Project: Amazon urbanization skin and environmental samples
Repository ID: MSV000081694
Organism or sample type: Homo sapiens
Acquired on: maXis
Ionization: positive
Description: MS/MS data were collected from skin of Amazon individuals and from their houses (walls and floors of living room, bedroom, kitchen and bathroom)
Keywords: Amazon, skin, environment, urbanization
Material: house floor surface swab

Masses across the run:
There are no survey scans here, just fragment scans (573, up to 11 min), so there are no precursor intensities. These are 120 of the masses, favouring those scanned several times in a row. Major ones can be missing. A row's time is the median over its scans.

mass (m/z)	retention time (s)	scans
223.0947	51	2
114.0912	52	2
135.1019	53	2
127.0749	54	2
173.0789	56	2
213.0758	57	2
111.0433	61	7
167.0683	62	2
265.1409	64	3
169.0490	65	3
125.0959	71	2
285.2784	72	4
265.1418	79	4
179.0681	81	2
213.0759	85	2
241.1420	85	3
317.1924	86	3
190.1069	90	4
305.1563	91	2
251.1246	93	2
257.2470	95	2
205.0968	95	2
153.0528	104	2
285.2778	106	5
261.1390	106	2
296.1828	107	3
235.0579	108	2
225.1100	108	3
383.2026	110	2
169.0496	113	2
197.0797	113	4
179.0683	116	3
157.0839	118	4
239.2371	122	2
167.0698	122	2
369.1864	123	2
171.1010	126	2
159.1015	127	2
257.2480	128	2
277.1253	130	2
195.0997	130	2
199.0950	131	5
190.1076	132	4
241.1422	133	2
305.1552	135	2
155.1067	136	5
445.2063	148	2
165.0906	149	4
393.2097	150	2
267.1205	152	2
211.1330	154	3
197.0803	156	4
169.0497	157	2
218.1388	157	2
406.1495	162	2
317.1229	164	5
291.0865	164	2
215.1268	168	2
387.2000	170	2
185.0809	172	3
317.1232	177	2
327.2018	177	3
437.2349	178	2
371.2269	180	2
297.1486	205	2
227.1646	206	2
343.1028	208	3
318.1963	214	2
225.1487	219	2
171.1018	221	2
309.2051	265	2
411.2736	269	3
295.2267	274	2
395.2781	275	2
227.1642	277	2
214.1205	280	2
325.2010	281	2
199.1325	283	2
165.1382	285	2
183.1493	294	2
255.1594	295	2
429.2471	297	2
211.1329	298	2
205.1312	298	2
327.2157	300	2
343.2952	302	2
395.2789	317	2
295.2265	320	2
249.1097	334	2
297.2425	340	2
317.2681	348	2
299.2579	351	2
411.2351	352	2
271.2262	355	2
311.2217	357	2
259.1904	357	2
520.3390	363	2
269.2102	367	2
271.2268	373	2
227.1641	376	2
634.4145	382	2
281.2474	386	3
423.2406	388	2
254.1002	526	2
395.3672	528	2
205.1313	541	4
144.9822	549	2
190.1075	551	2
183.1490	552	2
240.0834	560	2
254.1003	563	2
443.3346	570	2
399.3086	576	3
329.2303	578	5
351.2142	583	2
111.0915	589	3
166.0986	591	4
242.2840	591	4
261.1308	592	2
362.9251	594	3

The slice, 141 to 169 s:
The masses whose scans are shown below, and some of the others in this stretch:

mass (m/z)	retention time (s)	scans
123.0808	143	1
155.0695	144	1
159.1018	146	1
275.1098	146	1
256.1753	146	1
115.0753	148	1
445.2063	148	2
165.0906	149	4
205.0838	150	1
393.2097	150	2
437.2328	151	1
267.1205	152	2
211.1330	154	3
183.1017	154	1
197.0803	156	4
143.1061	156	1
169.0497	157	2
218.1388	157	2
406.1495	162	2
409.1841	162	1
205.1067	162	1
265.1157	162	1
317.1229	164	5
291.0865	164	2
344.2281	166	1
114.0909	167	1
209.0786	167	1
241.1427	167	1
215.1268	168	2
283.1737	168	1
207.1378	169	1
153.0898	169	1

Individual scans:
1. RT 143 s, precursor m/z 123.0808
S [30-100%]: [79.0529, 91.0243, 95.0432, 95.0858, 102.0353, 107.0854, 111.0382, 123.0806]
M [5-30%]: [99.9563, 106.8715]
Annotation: Tentative composition C8H11O+.

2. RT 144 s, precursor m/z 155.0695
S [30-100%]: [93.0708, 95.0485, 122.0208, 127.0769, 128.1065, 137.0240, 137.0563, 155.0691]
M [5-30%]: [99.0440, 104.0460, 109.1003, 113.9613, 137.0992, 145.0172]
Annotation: Tentative composition C8H11O3+.

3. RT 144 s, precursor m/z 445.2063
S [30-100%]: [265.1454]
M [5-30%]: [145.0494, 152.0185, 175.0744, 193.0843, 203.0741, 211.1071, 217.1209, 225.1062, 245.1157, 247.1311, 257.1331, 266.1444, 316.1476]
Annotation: Ion C21H33O10+, likely [M+H]+ of C21H32O10; structure open.

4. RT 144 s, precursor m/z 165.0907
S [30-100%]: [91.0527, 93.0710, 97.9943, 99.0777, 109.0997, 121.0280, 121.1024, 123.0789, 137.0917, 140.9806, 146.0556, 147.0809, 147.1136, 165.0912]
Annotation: Neutral losses: H2O to 147.0809, C2H2O to 123.0789. Low-mass fragments fit 93.0710 C7H9+.

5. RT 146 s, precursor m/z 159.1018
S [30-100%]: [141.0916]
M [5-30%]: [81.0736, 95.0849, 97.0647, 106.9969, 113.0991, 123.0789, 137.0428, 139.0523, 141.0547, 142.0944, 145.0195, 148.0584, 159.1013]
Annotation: Ion C8H15O3+, likely [M+H]+ of C8H14O3; structure open. Confidence 0.71.
Annotated peaks:
m/z 95.0849 C7H11+ loss of CH2O2 + H2O
m/z 97.0647 C6H9O+ loss of C2H6O2
m/z 141.0916 C8H13O2+ loss of H2O
m/z 159.1013 precursor

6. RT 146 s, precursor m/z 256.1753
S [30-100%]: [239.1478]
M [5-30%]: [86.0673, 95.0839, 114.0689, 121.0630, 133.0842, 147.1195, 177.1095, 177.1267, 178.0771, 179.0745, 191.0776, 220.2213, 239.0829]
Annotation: Neutral losses: NH3 to 239.1478.

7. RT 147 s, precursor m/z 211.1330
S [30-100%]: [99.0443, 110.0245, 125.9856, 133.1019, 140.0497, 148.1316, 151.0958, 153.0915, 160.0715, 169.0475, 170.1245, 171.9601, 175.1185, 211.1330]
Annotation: Ion formula C12H19O3+; adduct and structure open. Much of the strong signal is not assigned to this ion.

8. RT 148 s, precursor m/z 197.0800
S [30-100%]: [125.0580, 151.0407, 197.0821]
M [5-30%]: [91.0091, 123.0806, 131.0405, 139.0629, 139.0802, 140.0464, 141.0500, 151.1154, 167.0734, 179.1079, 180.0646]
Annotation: Tentative composition C10H13O4+. Much of the strong signal is not assigned to this ion.

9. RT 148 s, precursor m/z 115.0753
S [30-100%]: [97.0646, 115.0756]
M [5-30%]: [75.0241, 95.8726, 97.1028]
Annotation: Ion C6H11O2+, likely [M+H]+ of C6H10O2; structure open. Confidence 0.90.
Chance of each structure for C6H10O2 [M+H]+:
Gamma-Caprolactone, CCC1CCC(=O)O1 (0.26)
not listed (0.74)
Annotated peaks:
m/z 97.0646 C6H9O+ loss of H2O
m/z 115.0756 precursor

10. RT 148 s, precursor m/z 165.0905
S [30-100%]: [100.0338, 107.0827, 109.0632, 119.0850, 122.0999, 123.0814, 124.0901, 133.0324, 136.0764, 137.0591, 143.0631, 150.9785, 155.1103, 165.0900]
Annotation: Tentative composition C10H13O2+. Much of the strong signal is not assigned to this ion.

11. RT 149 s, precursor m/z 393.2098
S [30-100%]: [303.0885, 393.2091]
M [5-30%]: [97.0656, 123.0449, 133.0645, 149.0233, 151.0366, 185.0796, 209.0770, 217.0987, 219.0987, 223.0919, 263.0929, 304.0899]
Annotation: Low-mass fragments fit 123.0449 C7H7O2+, 97.0656 C6H9O+.

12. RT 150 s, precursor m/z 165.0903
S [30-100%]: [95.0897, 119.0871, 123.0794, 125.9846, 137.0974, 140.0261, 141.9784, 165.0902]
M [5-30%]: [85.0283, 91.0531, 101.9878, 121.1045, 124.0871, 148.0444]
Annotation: Tentative composition C10H13O2+.

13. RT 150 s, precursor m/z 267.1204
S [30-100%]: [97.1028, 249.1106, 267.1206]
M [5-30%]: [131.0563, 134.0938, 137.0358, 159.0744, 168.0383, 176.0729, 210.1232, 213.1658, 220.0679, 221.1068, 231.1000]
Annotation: Neutral losses: H2O to 249.1106, 2 H2O to 231.1000.

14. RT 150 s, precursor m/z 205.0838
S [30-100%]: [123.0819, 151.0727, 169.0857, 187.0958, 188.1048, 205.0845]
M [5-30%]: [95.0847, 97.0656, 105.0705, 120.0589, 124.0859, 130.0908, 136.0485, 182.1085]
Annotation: Ion C10H14NaO3+, likely [M+Na]+ of C10H14O3; structure open.

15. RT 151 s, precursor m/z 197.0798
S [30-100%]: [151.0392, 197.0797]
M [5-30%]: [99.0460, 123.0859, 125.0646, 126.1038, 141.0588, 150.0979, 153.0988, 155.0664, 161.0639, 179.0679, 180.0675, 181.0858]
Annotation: Ion formula C10H13O4+; adduct and structure open. This scan alone may not settle the call. Much of the strong signal is not assigned to this ion.

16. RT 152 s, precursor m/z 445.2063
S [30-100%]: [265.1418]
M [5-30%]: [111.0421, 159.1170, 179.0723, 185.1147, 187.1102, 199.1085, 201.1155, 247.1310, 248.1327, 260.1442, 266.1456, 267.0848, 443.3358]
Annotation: [M+H]+ of C21H32O10; probably dihydrophaseic acid 4-O-glucoside, CC(C=CC1(O)C2(C)COC1(C)CC(OC1OC(CO)C(O)C(O)C1O)C2)=CC(=O)O or a near isomer. Confidence 0.83.
Annotated peaks:
m/z 159.1170 C12H15+
m/z 265.1418 C15H21O4+
m/z 267.0848 C13H15O6+

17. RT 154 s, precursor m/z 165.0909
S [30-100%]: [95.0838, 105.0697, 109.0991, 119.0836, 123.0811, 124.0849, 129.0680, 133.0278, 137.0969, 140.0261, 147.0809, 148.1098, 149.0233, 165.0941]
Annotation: Neutral losses: H2O to 147.0809, CO to 137.0969, C2H2O to 123.0811, C2H4O2 to 105.0697. Low-mass fragments fit 137.0969 C9H13O+, 123.0811 C8H11O+, 105.0697 C8H9+.

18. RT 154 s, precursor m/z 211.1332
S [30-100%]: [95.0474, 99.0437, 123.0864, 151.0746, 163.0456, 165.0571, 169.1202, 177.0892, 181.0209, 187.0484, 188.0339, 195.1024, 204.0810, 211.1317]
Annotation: Tentative composition C12H19O3+. Much of the strong signal is not assigned to this ion.

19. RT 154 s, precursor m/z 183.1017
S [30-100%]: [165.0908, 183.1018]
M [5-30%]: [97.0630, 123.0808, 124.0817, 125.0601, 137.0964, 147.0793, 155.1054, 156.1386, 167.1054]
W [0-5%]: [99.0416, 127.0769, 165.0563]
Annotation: Appears at about the same time as scan 14, and the two masses fit one molecule, C10H14O3, as [M+Na]+ there and [M+H]+ here. The ion is then C10H15O3+.
Annotated peaks:
m/z 123.0808 C8H11O+ loss of C2H4O2
m/z 125.0601 C7H9O2+ loss of C3H6O
m/z 137.0964 C9H13O+ loss of CH2O2
m/z 147.0793 C10H11O+ loss of 2 H2O
m/z 165.0908 C10H13O2+ loss of H2O
m/z 183.1018 precursor

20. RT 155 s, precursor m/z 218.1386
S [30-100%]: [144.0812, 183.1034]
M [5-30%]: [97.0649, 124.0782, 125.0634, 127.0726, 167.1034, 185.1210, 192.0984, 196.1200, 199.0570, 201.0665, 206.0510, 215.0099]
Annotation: Ion formula C10H20NO4+; adduct and structure open.

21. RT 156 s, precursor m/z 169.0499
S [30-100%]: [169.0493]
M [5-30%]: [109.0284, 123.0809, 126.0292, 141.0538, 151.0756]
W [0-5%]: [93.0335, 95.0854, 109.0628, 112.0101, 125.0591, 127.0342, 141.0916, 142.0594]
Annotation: Ion C8H9O4+, likely [M+H]+ of C8H8O4; structure open. Confidence 0.70.
Annotated peaks:
m/z 93.0335 C6H5O+ loss of C2H4O3
m/z 109.0284 C6H5O2+ loss of C2H4O2
m/z 125.0591 C7H9O2+ loss of CO2
m/z 141.0538 C7H9O3+ loss of CO
m/z 169.0493 precursor

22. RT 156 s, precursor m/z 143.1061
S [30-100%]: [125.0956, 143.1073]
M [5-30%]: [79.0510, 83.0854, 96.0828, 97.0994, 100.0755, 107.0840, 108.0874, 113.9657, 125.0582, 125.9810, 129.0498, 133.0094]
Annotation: Ion formula C8H15O2+; adduct and structure open.

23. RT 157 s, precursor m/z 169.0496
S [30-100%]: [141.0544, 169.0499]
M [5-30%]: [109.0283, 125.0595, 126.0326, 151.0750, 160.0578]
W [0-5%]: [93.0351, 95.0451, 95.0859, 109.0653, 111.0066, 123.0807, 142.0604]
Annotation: Ion C8H9O4+, likely [M+H]+ of C8H8O4; structure open. Confidence 0.82.
Chance of each structure for C8H8O4 [M+H]+:
3-methoxy-6-methylcyclohex-5-ene-1,2,4-trione, COC1C(=O)C=C(C)C(=O)C1=O (0.07)
(4-methoxy-6-oxocyclohexa-1,3-dien-1-yl) formate, COC1=CC=C(OC=O)C(=O)C1 (0.07)
not listed (0.86)
Annotated peaks:
m/z 109.0283 C6H5O2+ loss of C2H4O2
m/z 111.0066 C5H3O3+ loss of C3H6O
m/z 125.0595 C7H9O2+ loss of CO2
m/z 141.0544 C7H9O3+ loss of CO
m/z 169.0499 precursor

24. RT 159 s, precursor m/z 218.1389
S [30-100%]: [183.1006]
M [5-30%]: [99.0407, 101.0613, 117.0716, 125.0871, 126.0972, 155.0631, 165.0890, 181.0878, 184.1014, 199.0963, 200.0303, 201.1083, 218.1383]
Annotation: Ion formula C10H20NO4+; adduct and structure open.

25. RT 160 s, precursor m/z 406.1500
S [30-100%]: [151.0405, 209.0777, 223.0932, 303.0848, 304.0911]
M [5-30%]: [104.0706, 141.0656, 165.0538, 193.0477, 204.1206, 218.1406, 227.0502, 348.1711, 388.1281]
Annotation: Low-mass fragments fit 141.0656 C6H9N2O2+, 104.0706 C4H10NO2+.

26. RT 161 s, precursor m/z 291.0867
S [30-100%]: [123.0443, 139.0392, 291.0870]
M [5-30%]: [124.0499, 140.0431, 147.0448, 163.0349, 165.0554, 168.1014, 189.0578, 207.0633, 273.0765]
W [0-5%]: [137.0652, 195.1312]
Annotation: Tentatively epicatechin, Oc1cc(O)c2c(c1)OC(c1ccc(O)c(O)c1)C(O)C2 (C15H14O6, [M+H]+). Confidence 0.54. Class: Flavonoids.
Chance of each structure for C15H14O6 [M+H]+:
epicatechin, Oc1cc(O)c2c(c1)OC(c1ccc(O)c(O)c1)C(O)C2 (0.54)
not listed (0.46)
Annotated peaks:
m/z 123.0443 C7H7O2+
m/z 139.0392 C7H7O3+
m/z 147.0448 C9H7O2+
m/z 165.0554 C9H9O3+
m/z 273.0765 C15H13O5+ loss of H2O
m/z 291.0870 precursor

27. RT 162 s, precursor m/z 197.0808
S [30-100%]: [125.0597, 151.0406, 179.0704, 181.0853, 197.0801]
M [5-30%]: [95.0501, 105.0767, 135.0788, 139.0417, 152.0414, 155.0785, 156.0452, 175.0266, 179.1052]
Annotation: Ion C10H13O4+, likely [M+H]+ of C10H12O4; structure open.

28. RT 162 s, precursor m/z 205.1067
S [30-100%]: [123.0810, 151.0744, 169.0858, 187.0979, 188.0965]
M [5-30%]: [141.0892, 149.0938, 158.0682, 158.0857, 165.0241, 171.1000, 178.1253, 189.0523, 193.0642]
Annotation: Tentative composition C9H17O5+. Much of the strong signal is not assigned to this ion.

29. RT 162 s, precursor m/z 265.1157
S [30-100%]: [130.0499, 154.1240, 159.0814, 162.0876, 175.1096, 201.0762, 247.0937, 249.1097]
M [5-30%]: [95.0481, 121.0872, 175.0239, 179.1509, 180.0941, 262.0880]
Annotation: Low-mass fragments fit 130.0499 C5H8NO3+.

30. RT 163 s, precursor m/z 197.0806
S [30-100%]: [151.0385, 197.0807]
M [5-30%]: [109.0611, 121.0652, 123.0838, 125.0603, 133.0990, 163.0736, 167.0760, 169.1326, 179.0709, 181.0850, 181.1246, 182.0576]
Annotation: Ion formula C10H13O4+; adduct and structure open.

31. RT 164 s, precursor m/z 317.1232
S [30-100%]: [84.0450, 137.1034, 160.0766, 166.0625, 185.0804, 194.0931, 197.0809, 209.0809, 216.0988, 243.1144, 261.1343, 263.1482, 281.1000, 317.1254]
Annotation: Ion formula C14H21O8+; adduct and structure open. This scan alone may not settle the call.

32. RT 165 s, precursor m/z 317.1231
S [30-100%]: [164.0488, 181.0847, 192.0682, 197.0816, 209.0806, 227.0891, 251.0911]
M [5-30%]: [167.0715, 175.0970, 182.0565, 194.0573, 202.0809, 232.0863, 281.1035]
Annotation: Tentative composition C14H21O8+.

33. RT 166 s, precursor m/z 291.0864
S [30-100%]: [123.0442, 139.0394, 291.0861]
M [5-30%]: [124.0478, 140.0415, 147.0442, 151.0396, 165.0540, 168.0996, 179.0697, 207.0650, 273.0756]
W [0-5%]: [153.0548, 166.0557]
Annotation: Neutral formula C15H14O6 ([M+H]+); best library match epicatechin, SMILES Oc1cc(O)c2c(c1)OC(c1ccc(O)c(O)c1)C(O)C2. The spectrum does not separate it from 3`,4,4`,5,7-Pentahydroxyflavan (Oc1cc(O)c2c(c1)OC(c1ccc(O)c(O)c1)CC2O). Belongs to Phenylpropanoids and polyketides > Flavonoids.
Annotated peaks:
m/z 123.0442 C7H7O2+
m/z 139.0394 C7H7O3+
m/z 147.0442 C9H7O2+
m/z 151.0396 C8H7O3+
m/z 153.0548 C8H9O3+
m/z 165.0540 C9H9O3+
m/z 179.0697 C10H11O3+
m/z 207.0650 C11H11O4+ loss of C4H4O2
m/z 273.0756 C15H13O5+ loss of H2O
m/z 291.0861 precursor

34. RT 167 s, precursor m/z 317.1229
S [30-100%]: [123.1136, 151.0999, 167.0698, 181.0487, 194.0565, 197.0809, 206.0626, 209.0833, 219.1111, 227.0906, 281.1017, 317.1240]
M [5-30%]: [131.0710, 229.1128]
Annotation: Ion formula C14H21O8+; adduct and structure open. This scan alone may not settle the call. Much of the strong signal is not assigned to this ion.

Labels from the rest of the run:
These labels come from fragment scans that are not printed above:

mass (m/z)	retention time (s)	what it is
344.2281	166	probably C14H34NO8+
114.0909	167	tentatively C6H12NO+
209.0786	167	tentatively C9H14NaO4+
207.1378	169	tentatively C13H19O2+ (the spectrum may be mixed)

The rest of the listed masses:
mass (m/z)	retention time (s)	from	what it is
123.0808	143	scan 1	tentatively C8H11O+
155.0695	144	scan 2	tentatively C8H11O3+
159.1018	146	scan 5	probably C8H14O3 [M+H]+
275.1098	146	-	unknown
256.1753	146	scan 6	unknown
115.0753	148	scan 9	probably C6H10O2 [M+H]+
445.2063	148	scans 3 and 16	likely dihydrophaseic acid 4-O-glucoside or an isomer, C21H32O10 [M+H]+
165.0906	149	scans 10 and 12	tentatively C10H13O2+ (the spectrum may be mixed)
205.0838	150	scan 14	probably C10H14O3 [M+Na]+
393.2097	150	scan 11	unknown
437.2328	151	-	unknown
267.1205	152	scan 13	unknown
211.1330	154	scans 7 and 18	probably C12H19O3+ (the spectrum may be mixed)
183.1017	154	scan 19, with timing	probably [M+H]+ of the molecule that gives 205.0838 (C10H14O3)
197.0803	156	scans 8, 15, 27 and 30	probably C10H12O4 [M+H]+
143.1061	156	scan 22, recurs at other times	probably C8H15O2+ (perhaps background, or a peak's tail)
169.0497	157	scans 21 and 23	probably C8H8O4 [M+H]+
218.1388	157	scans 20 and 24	probably C10H20NO4+
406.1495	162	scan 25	unknown
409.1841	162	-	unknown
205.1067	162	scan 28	tentatively C9H17O5+ (the spectrum may be mixed)
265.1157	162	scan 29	unknown
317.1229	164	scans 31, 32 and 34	probably C14H21O8+
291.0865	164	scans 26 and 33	putatively epicatechin or an isomer, C15H14O6 [M+H]+
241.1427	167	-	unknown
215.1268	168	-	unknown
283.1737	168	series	probably an ethoxylated polymer, one of a series with steps of C2H4O
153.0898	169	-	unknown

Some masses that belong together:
- At 150 s, 2 masses probably come from one molecule, C10H14O3: 205.0838 [M+Na]+ and 183.1017 [M+H]+.